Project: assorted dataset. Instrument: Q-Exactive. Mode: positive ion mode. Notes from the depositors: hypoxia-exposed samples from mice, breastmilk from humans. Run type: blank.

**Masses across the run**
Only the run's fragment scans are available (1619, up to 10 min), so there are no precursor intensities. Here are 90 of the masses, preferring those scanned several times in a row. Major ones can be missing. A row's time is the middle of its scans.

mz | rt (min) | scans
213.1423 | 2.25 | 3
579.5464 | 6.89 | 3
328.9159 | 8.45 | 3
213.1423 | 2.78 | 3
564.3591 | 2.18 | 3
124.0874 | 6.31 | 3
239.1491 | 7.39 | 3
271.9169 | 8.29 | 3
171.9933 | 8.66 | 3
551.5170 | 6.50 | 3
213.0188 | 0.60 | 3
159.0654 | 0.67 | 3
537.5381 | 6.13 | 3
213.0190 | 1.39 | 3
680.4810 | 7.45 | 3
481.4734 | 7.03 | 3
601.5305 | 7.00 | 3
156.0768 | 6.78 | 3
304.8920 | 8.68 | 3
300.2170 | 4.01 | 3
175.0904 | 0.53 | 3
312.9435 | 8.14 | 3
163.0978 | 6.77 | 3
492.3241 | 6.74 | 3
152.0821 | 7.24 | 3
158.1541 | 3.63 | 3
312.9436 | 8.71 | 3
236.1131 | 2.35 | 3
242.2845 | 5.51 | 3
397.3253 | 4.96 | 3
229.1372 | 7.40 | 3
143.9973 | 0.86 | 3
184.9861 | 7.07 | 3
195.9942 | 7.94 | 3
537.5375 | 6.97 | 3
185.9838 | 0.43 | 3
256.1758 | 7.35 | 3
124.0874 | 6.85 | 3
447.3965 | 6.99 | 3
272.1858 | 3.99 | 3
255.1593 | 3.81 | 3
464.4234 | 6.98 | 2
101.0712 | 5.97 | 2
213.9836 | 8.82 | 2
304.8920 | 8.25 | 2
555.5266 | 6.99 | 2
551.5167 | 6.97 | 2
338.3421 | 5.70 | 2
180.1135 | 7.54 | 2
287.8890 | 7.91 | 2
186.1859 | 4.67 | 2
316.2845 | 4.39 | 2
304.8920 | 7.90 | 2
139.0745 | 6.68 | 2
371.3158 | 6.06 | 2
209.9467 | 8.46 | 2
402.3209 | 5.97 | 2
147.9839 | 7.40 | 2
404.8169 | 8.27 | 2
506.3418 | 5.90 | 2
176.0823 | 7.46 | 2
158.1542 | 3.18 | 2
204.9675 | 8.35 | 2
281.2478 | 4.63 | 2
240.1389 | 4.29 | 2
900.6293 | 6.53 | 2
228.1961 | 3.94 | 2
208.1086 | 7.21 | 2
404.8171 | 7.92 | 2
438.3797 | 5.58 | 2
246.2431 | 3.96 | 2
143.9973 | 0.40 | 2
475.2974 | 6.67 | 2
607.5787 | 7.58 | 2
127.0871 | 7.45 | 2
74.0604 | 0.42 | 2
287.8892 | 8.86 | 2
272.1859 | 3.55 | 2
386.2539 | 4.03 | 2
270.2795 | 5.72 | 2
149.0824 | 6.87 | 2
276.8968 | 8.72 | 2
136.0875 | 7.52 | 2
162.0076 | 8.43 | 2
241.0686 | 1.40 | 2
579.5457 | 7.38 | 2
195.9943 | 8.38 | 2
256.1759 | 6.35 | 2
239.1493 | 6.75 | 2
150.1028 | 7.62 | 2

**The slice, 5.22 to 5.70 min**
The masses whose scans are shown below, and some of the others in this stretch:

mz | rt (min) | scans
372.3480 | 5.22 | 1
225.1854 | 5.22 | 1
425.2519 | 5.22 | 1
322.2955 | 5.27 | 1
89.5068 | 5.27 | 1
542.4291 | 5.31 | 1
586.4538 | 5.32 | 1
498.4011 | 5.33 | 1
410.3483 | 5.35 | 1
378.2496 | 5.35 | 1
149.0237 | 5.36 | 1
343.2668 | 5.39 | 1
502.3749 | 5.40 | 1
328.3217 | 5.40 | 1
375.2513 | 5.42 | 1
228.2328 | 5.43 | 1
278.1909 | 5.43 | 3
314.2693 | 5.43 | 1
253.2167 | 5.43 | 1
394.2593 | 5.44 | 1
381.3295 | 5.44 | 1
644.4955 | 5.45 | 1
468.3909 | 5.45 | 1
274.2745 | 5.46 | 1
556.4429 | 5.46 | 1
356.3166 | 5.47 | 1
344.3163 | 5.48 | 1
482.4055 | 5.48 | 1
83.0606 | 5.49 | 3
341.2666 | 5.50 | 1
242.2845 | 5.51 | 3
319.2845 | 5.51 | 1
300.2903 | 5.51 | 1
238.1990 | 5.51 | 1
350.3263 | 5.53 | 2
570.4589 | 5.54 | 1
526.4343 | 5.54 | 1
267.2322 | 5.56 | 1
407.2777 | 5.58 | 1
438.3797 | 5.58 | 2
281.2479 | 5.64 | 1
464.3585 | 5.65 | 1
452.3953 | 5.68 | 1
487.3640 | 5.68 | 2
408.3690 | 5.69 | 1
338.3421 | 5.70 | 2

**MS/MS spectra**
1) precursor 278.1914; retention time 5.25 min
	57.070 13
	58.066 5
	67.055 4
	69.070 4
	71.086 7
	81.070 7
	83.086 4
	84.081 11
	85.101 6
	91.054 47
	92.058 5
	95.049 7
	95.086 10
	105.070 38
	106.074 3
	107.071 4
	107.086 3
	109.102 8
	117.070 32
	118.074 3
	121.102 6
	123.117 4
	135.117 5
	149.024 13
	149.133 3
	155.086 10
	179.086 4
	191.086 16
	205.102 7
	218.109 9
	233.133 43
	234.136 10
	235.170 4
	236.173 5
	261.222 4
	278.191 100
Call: Level 3: C20H23N | [M+H]+ | Amitriptyline or isomer | c12ccccc1CCc1ccccc1C2=CCCN(C)C.
Peak formulas, by exact mass:
278.191 = C20H24N+ (precursor)
233.133 = C18H17+
218.109 = C17H14+•
205.102 = C16H13+
191.086 = C15H11+
179.086 = C14H11+
155.086 = C12H11+
117.070 = C9H9+
105.070 = C8H9+
91.054 = C7H7+
84.081 = C5H10N+
58.066 = C3H8N+

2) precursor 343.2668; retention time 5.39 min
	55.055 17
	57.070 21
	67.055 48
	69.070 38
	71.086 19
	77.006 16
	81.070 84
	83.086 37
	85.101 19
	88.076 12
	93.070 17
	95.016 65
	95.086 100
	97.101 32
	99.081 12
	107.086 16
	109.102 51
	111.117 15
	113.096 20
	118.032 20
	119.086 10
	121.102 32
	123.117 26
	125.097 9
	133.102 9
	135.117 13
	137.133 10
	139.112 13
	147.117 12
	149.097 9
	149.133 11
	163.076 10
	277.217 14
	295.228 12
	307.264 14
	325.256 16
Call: Best ion formula, uncertain: C20H39O2S+.
Peak formulas, by exact mass:
325.256 = C20H37OS+
307.264 = C20H35O2+
149.133 = C11H17+
149.097 = C10H13O+
147.117 = C11H15+
139.112 = C9H15O+
137.133 = C10H17+
135.117 = C10H15+
133.102 = C10H13+
125.097 = C8H13O+
123.117 = C9H15+
121.102 = C9H13+
119.086 = C9H11+
113.096 = C7H13O+
111.117 = C8H15+
109.102 = C8H13+
107.086 = C8H11+
99.081 = C6H11O+
97.101 = C7H13+
95.086 = C7H11+
95.016 = C2H7O2S+
93.070 = C7H9+
85.101 = C6H13+
83.086 = C6H11+
81.070 = C6H9+
77.006 = C2H5OS+
71.086 = C5H11+
69.070 = C5H9+
67.055 = C5H7+
57.070 = C4H9+
55.055 = C4H7+

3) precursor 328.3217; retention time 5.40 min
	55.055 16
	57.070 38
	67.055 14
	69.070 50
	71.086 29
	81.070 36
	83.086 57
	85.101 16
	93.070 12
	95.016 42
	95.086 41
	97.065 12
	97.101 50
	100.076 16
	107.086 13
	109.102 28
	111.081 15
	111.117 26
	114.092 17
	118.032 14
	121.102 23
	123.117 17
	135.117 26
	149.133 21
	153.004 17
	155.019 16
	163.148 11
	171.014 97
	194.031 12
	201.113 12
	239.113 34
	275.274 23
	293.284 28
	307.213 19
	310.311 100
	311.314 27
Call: The ion is C20H42NO2+.
Peak formulas, by exact mass:
310.311 = C20H40NO+
293.284 = C20H37O+
275.274 = C20H35+
163.148 = C12H19+
149.133 = C11H17+
135.117 = C10H15+
123.117 = C9H15+
121.102 = C9H13+
111.117 = C8H15+
111.081 = C7H11O+
109.102 = C8H13+
107.086 = C8H11+
97.101 = C7H13+
97.065 = C6H9O+
95.086 = C7H11+
93.070 = C7H9+
85.101 = C6H13+
83.086 = C6H11+
81.070 = C6H9+
71.086 = C5H11+
69.070 = C5H9+
67.055 = C5H7+
57.070 = C4H9+
55.055 = C4H7+

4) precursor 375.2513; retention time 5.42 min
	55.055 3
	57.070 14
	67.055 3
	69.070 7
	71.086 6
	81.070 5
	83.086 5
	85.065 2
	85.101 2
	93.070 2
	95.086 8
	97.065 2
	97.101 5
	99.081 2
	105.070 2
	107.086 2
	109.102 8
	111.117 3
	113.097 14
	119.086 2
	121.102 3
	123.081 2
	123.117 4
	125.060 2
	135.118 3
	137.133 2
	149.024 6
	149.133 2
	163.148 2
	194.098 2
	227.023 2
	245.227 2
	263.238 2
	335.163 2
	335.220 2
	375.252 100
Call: Ion C21H36NaO4+, likely [M+Na]+ of C21H36O4; structure open. This ion alone may not settle the call.
Peak formulas, by exact mass:
375.252 = C21H36NaO4+ (precursor)
335.220 = C18H32NaO4+
263.238 = C18H31O+
245.227 = C18H29+
163.148 = C12H19+
149.133 = C11H17+
137.133 = C10H17+
135.118 = C10H15+
125.060 = C7H9O2+
123.117 = C9H15+
123.081 = C8H11O+
121.102 = C9H13+
119.086 = C9H11+
113.097 = C7H13O+
111.117 = C8H15+
109.102 = C8H13+
107.086 = C8H11+
105.070 = C8H9+
99.081 = C6H11O+
97.101 = C7H13+
97.065 = C6H9O+
95.086 = C7H11+
93.070 = C7H9+
85.101 = C6H13+
85.065 = C5H9O+
83.086 = C6H11+
81.070 = C6H9+
71.086 = C5H11+
69.070 = C5H9+
67.055 = C5H7+
57.070 = C4H9+
55.055 = C4H7+

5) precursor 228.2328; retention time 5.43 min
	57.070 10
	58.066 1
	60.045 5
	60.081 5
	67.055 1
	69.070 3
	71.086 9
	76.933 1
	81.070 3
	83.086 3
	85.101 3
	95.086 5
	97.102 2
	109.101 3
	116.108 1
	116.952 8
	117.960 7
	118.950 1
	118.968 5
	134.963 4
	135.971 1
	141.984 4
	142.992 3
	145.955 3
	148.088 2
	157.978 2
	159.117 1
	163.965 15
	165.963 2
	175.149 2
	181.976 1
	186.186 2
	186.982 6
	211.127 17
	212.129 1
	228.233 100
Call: Best ion formula, uncertain: C14H30NO+.

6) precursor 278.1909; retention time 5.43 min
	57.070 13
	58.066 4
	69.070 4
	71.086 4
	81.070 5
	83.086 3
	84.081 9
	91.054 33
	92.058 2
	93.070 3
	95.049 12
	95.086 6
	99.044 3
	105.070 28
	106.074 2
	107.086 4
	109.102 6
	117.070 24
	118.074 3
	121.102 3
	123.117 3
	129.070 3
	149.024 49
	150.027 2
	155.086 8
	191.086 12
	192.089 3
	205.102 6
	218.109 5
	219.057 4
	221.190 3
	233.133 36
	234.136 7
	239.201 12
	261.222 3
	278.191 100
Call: The ion is C20H24N+.
Peak formulas, by exact mass:
278.191 = C20H24N+ (precursor)
233.133 = C18H17+
218.109 = C17H14+•
205.102 = C16H13+
191.086 = C15H11+
155.086 = C12H11+
129.070 = C10H9+
123.117 = C9H15+
121.102 = C9H13+
117.070 = C9H9+
109.102 = C8H13+
107.086 = C8H11+
105.070 = C8H9+
95.086 = C7H11+
93.070 = C7H9+
91.054 = C7H7+
84.081 = C5H10N+
83.086 = C6H11+
81.070 = C6H9+
71.086 = C5H11+
69.070 = C5H9+
58.066 = C3H8N+
57.070 = C4H9+

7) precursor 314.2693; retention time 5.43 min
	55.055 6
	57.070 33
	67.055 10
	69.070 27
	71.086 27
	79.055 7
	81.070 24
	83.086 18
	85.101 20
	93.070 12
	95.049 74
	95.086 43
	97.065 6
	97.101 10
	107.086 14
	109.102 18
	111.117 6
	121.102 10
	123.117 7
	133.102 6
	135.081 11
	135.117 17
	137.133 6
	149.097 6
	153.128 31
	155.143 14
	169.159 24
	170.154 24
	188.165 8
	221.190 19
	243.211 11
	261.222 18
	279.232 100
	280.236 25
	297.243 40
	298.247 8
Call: The ion is C18H36NO3+.
Peak formulas, by exact mass:
297.243 = C18H33O3+
279.232 = C18H31O2+
261.222 = C18H29O+
243.211 = C18H27+
221.190 = C15H25O+
188.165 = C10H22NO2+
170.154 = C10H20NO+
169.159 = C11H21O+
155.143 = C10H19O+
153.128 = C10H17O+
149.097 = C10H13O+
137.133 = C10H17+
135.117 = C10H15+
135.081 = C9H11O+
133.102 = C10H13+
123.117 = C9H15+
121.102 = C9H13+
111.117 = C8H15+
109.102 = C8H13+
107.086 = C8H11+
97.101 = C7H13+
97.065 = C6H9O+
95.086 = C7H11+
95.049 = C6H7O+
93.070 = C7H9+
85.101 = C6H13+
83.086 = C6H11+
81.070 = C6H9+
79.055 = C6H7+
71.086 = C5H11+
69.070 = C5H9+
67.055 = C5H7+
57.070 = C4H9+
55.055 = C4H7+

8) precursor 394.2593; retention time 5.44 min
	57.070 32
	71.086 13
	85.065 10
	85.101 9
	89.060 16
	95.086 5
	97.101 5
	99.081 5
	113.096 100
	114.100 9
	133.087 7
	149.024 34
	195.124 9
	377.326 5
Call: Ion C22H36NO5+, likely [M+NH4]+ of C22H32O5; structure open.
Peak formulas, by exact mass:
195.124 = C8H19O5+
149.024 = C8H5O3+
113.096 = C7H13O+
99.081 = C6H11O+
97.101 = C7H13+
95.086 = C7H11+
85.101 = C6H13+
85.065 = C5H9O+
71.086 = C5H11+
57.070 = C4H9+

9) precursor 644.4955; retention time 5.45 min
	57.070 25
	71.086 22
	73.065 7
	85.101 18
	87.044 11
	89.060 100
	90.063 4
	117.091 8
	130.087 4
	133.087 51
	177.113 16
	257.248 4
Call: Tentatively CCCCCCCCCCCCOCCOCCOCCOCCOCCOCCOCCOCCOCCOCCO or a related isomer (C32H66O11, [M+NH4]+). Class: Organooxygen compounds.
Peak formulas, by exact mass:
257.248 = C16H33O2+
177.113 = C8H17O4+
133.087 = C6H13O3+
117.091 = C6H13O2+
89.060 = C4H9O2+
87.044 = C4H7O2+
85.101 = C6H13+
73.065 = C4H9O+
71.086 = C5H11+
57.070 = C4H9+

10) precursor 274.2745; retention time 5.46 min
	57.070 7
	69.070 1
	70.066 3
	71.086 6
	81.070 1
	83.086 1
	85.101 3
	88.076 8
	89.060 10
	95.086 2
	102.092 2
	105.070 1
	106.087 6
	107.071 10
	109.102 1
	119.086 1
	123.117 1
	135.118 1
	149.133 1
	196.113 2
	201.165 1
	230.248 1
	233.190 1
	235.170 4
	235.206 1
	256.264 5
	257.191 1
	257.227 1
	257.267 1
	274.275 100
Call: The ion is C16H36NO2+.
Peak formulas, by exact mass:
274.275 = C16H36NO2+ (precursor)
256.264 = C16H34NO+
230.248 = C14H32NO+
149.133 = C11H17+
135.118 = C10H15+
123.117 = C9H15+
109.102 = C8H13+
95.086 = C7H11+
85.101 = C6H13+
83.086 = C6H11+
81.070 = C6H9+
71.086 = C5H11+
69.070 = C5H9+
57.070 = C4H9+

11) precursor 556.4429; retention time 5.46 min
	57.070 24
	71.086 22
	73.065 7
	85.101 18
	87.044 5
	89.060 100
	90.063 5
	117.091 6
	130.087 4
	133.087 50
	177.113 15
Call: Likely Octaethylene glycol monododecyl ether, CCCCCCCCCCCCOCCOCCOCCOCCOCCOCCOCCOCCO or a close isomer (C28H58O9, [M+NH4]+). Class: Organooxygen compounds.
Peak formulas, by exact mass:
177.113 = C8H17O4+
133.087 = C6H13O3+
117.091 = C6H13O2+
89.060 = C4H9O2+
87.044 = C4H7O2+
85.101 = C6H13+
73.065 = C4H9O+
71.086 = C5H11+
57.070 = C4H9+

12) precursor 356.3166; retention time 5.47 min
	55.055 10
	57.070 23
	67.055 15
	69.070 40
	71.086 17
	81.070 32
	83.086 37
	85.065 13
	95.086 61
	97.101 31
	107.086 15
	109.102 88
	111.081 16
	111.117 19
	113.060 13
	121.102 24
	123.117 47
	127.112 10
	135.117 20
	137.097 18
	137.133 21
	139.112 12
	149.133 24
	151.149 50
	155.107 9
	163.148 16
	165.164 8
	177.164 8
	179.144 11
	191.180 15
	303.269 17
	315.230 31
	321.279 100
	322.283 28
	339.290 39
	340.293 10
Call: Ion C21H42NO3+, likely [M+NH4]+ of C21H38O3; structure open.
Peak formulas, by exact mass:
339.290 = C21H39O3+
321.279 = C21H37O2+
303.269 = C21H35O+
191.180 = C14H23+
179.144 = C12H19O+
177.164 = C13H21+
165.164 = C12H21+
163.148 = C12H19+
155.107 = C9H15O2+
151.149 = C11H19+
149.133 = C11H17+
139.112 = C9H15O+
137.133 = C10H17+
137.097 = C9H13O+
135.117 = C10H15+
127.112 = C8H15O+
123.117 = C9H15+
121.102 = C9H13+
113.060 = C6H9O2+
111.117 = C8H15+
111.081 = C7H11O+
109.102 = C8H13+
107.086 = C8H11+
97.101 = C7H13+
95.086 = C7H11+
85.065 = C5H9O+
83.086 = C6H11+
81.070 = C6H9+
71.086 = C5H11+
69.070 = C5H9+
67.055 = C5H7+
57.070 = C4H9+
55.055 = C4H7+

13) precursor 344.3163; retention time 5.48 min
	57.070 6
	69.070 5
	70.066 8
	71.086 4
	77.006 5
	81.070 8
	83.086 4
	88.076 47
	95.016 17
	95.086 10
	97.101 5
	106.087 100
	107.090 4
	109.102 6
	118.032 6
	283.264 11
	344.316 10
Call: Level 3: related to the [M+H]+ ion of Palmitoylethanolamide, CCCCCCCCCCCCCCCC(=O)NCCO, with +C2H4O (+44.0262 Da). Likely C20H41NO3, observed as [M+H]+. The scaffold is a hypothesis.
Peak formulas, by exact mass:
344.316 = C20H42NO3+ (precursor)
283.264 = C18H35O2+
109.102 = C8H13+
106.087 = C4H12NO2+
97.101 = C7H13+
95.086 = C7H11+
88.076 = C4H10NO+
83.086 = C6H11+
81.070 = C6H9+
71.086 = C5H11+
69.070 = C5H9+
57.070 = C4H9+

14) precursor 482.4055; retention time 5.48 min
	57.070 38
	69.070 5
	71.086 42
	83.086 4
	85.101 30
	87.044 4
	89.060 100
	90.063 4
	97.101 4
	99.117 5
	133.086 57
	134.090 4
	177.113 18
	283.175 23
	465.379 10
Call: Ion C25H56NO7+, likely [M+NH4]+ of C25H52O7; structure open. Class: Organooxygen compounds.
Peak formulas, by exact mass:
465.379 = C25H53O7+
283.175 = C12H27O7+
99.117 = C7H15+
97.101 = C7H13+
87.044 = C4H7O2+
85.101 = C6H13+
83.086 = C6H11+
71.086 = C5H11+
69.070 = C5H9+
57.070 = C4H9+

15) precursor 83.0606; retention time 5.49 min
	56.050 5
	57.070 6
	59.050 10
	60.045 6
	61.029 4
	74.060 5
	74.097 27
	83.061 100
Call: The ion is C4H7N2+. This scan alone may not settle the call.

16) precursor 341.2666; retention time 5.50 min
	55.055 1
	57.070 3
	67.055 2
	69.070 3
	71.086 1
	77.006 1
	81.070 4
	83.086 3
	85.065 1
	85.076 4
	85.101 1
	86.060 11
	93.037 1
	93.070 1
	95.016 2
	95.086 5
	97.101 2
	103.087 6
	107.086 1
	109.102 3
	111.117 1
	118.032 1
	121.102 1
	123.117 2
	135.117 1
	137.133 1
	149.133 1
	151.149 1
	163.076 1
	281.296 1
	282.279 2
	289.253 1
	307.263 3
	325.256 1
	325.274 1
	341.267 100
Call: The ion is C18H38NaO4+. Class: Organooxygen compounds. This ion alone may not settle the call.
Peak formulas, by exact mass:
341.267 = C18H38NaO4+ (precursor)
151.149 = C11H19+
149.133 = C11H17+
137.133 = C10H17+
135.117 = C10H15+
123.117 = C9H15+
121.102 = C9H13+
111.117 = C8H15+
109.102 = C8H13+
107.086 = C8H11+
97.101 = C7H13+
95.086 = C7H11+
93.070 = C7H9+
85.101 = C6H13+
85.065 = C5H9O+
83.086 = C6H11+
81.070 = C6H9+
71.086 = C5H11+
69.070 = C5H9+
67.055 = C5H7+
57.070 = C4H9+
55.055 = C4H7+

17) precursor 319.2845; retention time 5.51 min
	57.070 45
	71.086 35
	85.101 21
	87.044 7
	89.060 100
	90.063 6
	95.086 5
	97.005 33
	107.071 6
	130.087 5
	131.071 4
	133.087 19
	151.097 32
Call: Level 3: C18H38O4 | [M+H]+ | Triethylene Glycol Monododecyl Ether or isomer | CCCCCCCCCCCCOCCOCCOCCO Branching and double-bond position are not determined by this spectrum.
Peak formulas, by exact mass:
151.097 = C6H15O4+
107.071 = C4H11O3+
85.101 = C6H13+
71.086 = C5H11+
57.070 = C4H9+

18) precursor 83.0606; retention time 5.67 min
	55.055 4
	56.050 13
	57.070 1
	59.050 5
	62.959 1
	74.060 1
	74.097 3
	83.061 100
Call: [M+H]+ of C4H6N2; best candidate, uncertain: Fomepizole, Cc1cn[nH]c1.

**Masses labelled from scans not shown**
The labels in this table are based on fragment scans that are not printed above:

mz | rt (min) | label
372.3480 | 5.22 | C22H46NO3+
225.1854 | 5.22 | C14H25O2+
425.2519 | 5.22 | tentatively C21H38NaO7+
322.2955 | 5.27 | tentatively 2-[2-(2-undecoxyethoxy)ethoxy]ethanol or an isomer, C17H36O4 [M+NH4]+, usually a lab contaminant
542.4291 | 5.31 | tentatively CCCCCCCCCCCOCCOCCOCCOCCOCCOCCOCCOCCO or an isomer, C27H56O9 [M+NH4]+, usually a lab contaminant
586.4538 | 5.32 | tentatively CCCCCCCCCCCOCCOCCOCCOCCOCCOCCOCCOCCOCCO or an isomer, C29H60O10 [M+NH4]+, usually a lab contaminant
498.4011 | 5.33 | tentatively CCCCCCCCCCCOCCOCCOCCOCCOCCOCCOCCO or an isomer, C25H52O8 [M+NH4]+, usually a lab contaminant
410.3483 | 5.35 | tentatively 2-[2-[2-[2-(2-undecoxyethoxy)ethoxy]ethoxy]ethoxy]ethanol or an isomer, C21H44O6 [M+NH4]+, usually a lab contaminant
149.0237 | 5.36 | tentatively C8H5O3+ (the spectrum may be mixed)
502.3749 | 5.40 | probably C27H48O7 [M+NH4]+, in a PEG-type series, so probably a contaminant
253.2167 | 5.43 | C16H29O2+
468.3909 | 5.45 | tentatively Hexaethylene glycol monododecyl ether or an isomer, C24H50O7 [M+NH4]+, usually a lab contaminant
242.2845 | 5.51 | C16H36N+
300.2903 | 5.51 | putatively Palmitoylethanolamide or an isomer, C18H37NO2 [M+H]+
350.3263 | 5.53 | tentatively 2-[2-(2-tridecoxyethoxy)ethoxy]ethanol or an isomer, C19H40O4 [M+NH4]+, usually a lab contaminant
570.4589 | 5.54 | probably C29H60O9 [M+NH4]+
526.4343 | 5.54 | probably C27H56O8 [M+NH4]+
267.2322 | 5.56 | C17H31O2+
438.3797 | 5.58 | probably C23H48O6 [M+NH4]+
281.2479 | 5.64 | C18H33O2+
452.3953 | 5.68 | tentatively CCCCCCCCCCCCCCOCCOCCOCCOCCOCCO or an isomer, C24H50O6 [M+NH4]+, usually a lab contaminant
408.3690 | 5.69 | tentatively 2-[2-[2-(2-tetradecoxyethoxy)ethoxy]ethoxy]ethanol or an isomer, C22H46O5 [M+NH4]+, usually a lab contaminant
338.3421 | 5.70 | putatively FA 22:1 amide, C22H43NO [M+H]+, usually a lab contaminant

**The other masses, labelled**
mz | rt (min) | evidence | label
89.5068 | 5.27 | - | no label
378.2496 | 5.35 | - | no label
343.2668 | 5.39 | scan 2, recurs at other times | tentatively C20H39O2S+ (perhaps background, or a peak's tail)
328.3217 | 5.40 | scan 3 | C20H42NO2+
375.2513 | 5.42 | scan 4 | probably C21H36O4 [M+Na]+
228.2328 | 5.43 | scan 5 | tentatively C14H30NO+
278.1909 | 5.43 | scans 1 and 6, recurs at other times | tentatively Amitriptyline or an isomer, C20H23N [M+H]+ (perhaps background, or a peak's tail)
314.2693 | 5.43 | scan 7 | C18H36NO3+
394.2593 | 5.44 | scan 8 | probably C22H32O5 [M+NH4]+
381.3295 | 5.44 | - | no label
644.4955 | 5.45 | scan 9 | tentatively CCCCCCCCCCCCOCCOCCOCCOCCOCCOCCOCCOCCOCCOCCO or an isomer, C32H66O11 [M+NH4]+, usually a lab contaminant
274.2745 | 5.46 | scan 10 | C16H36NO2+
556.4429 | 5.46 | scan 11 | likely Octaethylene glycol monododecyl ether or an isomer, C28H58O9 [M+NH4]+, usually a lab contaminant
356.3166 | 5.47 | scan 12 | probably C21H38O3 [M+NH4]+
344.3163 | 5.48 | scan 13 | probably C20H41NO3 [M+H]+
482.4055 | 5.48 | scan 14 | probably C25H52O7 [M+NH4]+
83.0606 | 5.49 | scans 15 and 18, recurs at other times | tentatively Fomepizole, C4H6N2 [M+H]+ (perhaps background, or a peak's tail)
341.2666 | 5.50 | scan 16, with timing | probably [M+Na]+ of the molecule that gives 319.2845 (tentatively Triethylene Glycol Monododecyl Ether or an isomer), usually a lab contaminant
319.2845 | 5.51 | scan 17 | tentatively Triethylene Glycol Monododecyl Ether or an isomer, C18H38O4 [M+H]+, usually a lab contaminant
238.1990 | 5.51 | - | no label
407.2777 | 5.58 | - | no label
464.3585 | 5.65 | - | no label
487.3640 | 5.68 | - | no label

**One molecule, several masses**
- At 5.51 min, 2 masses probably come from one molecule, tentatively Triethylene Glycol Monododecyl Ether or an isomer (C18H38O4), usually a lab contaminant: 319.2845 [M+H]+ and 341.2666 [M+Na]+.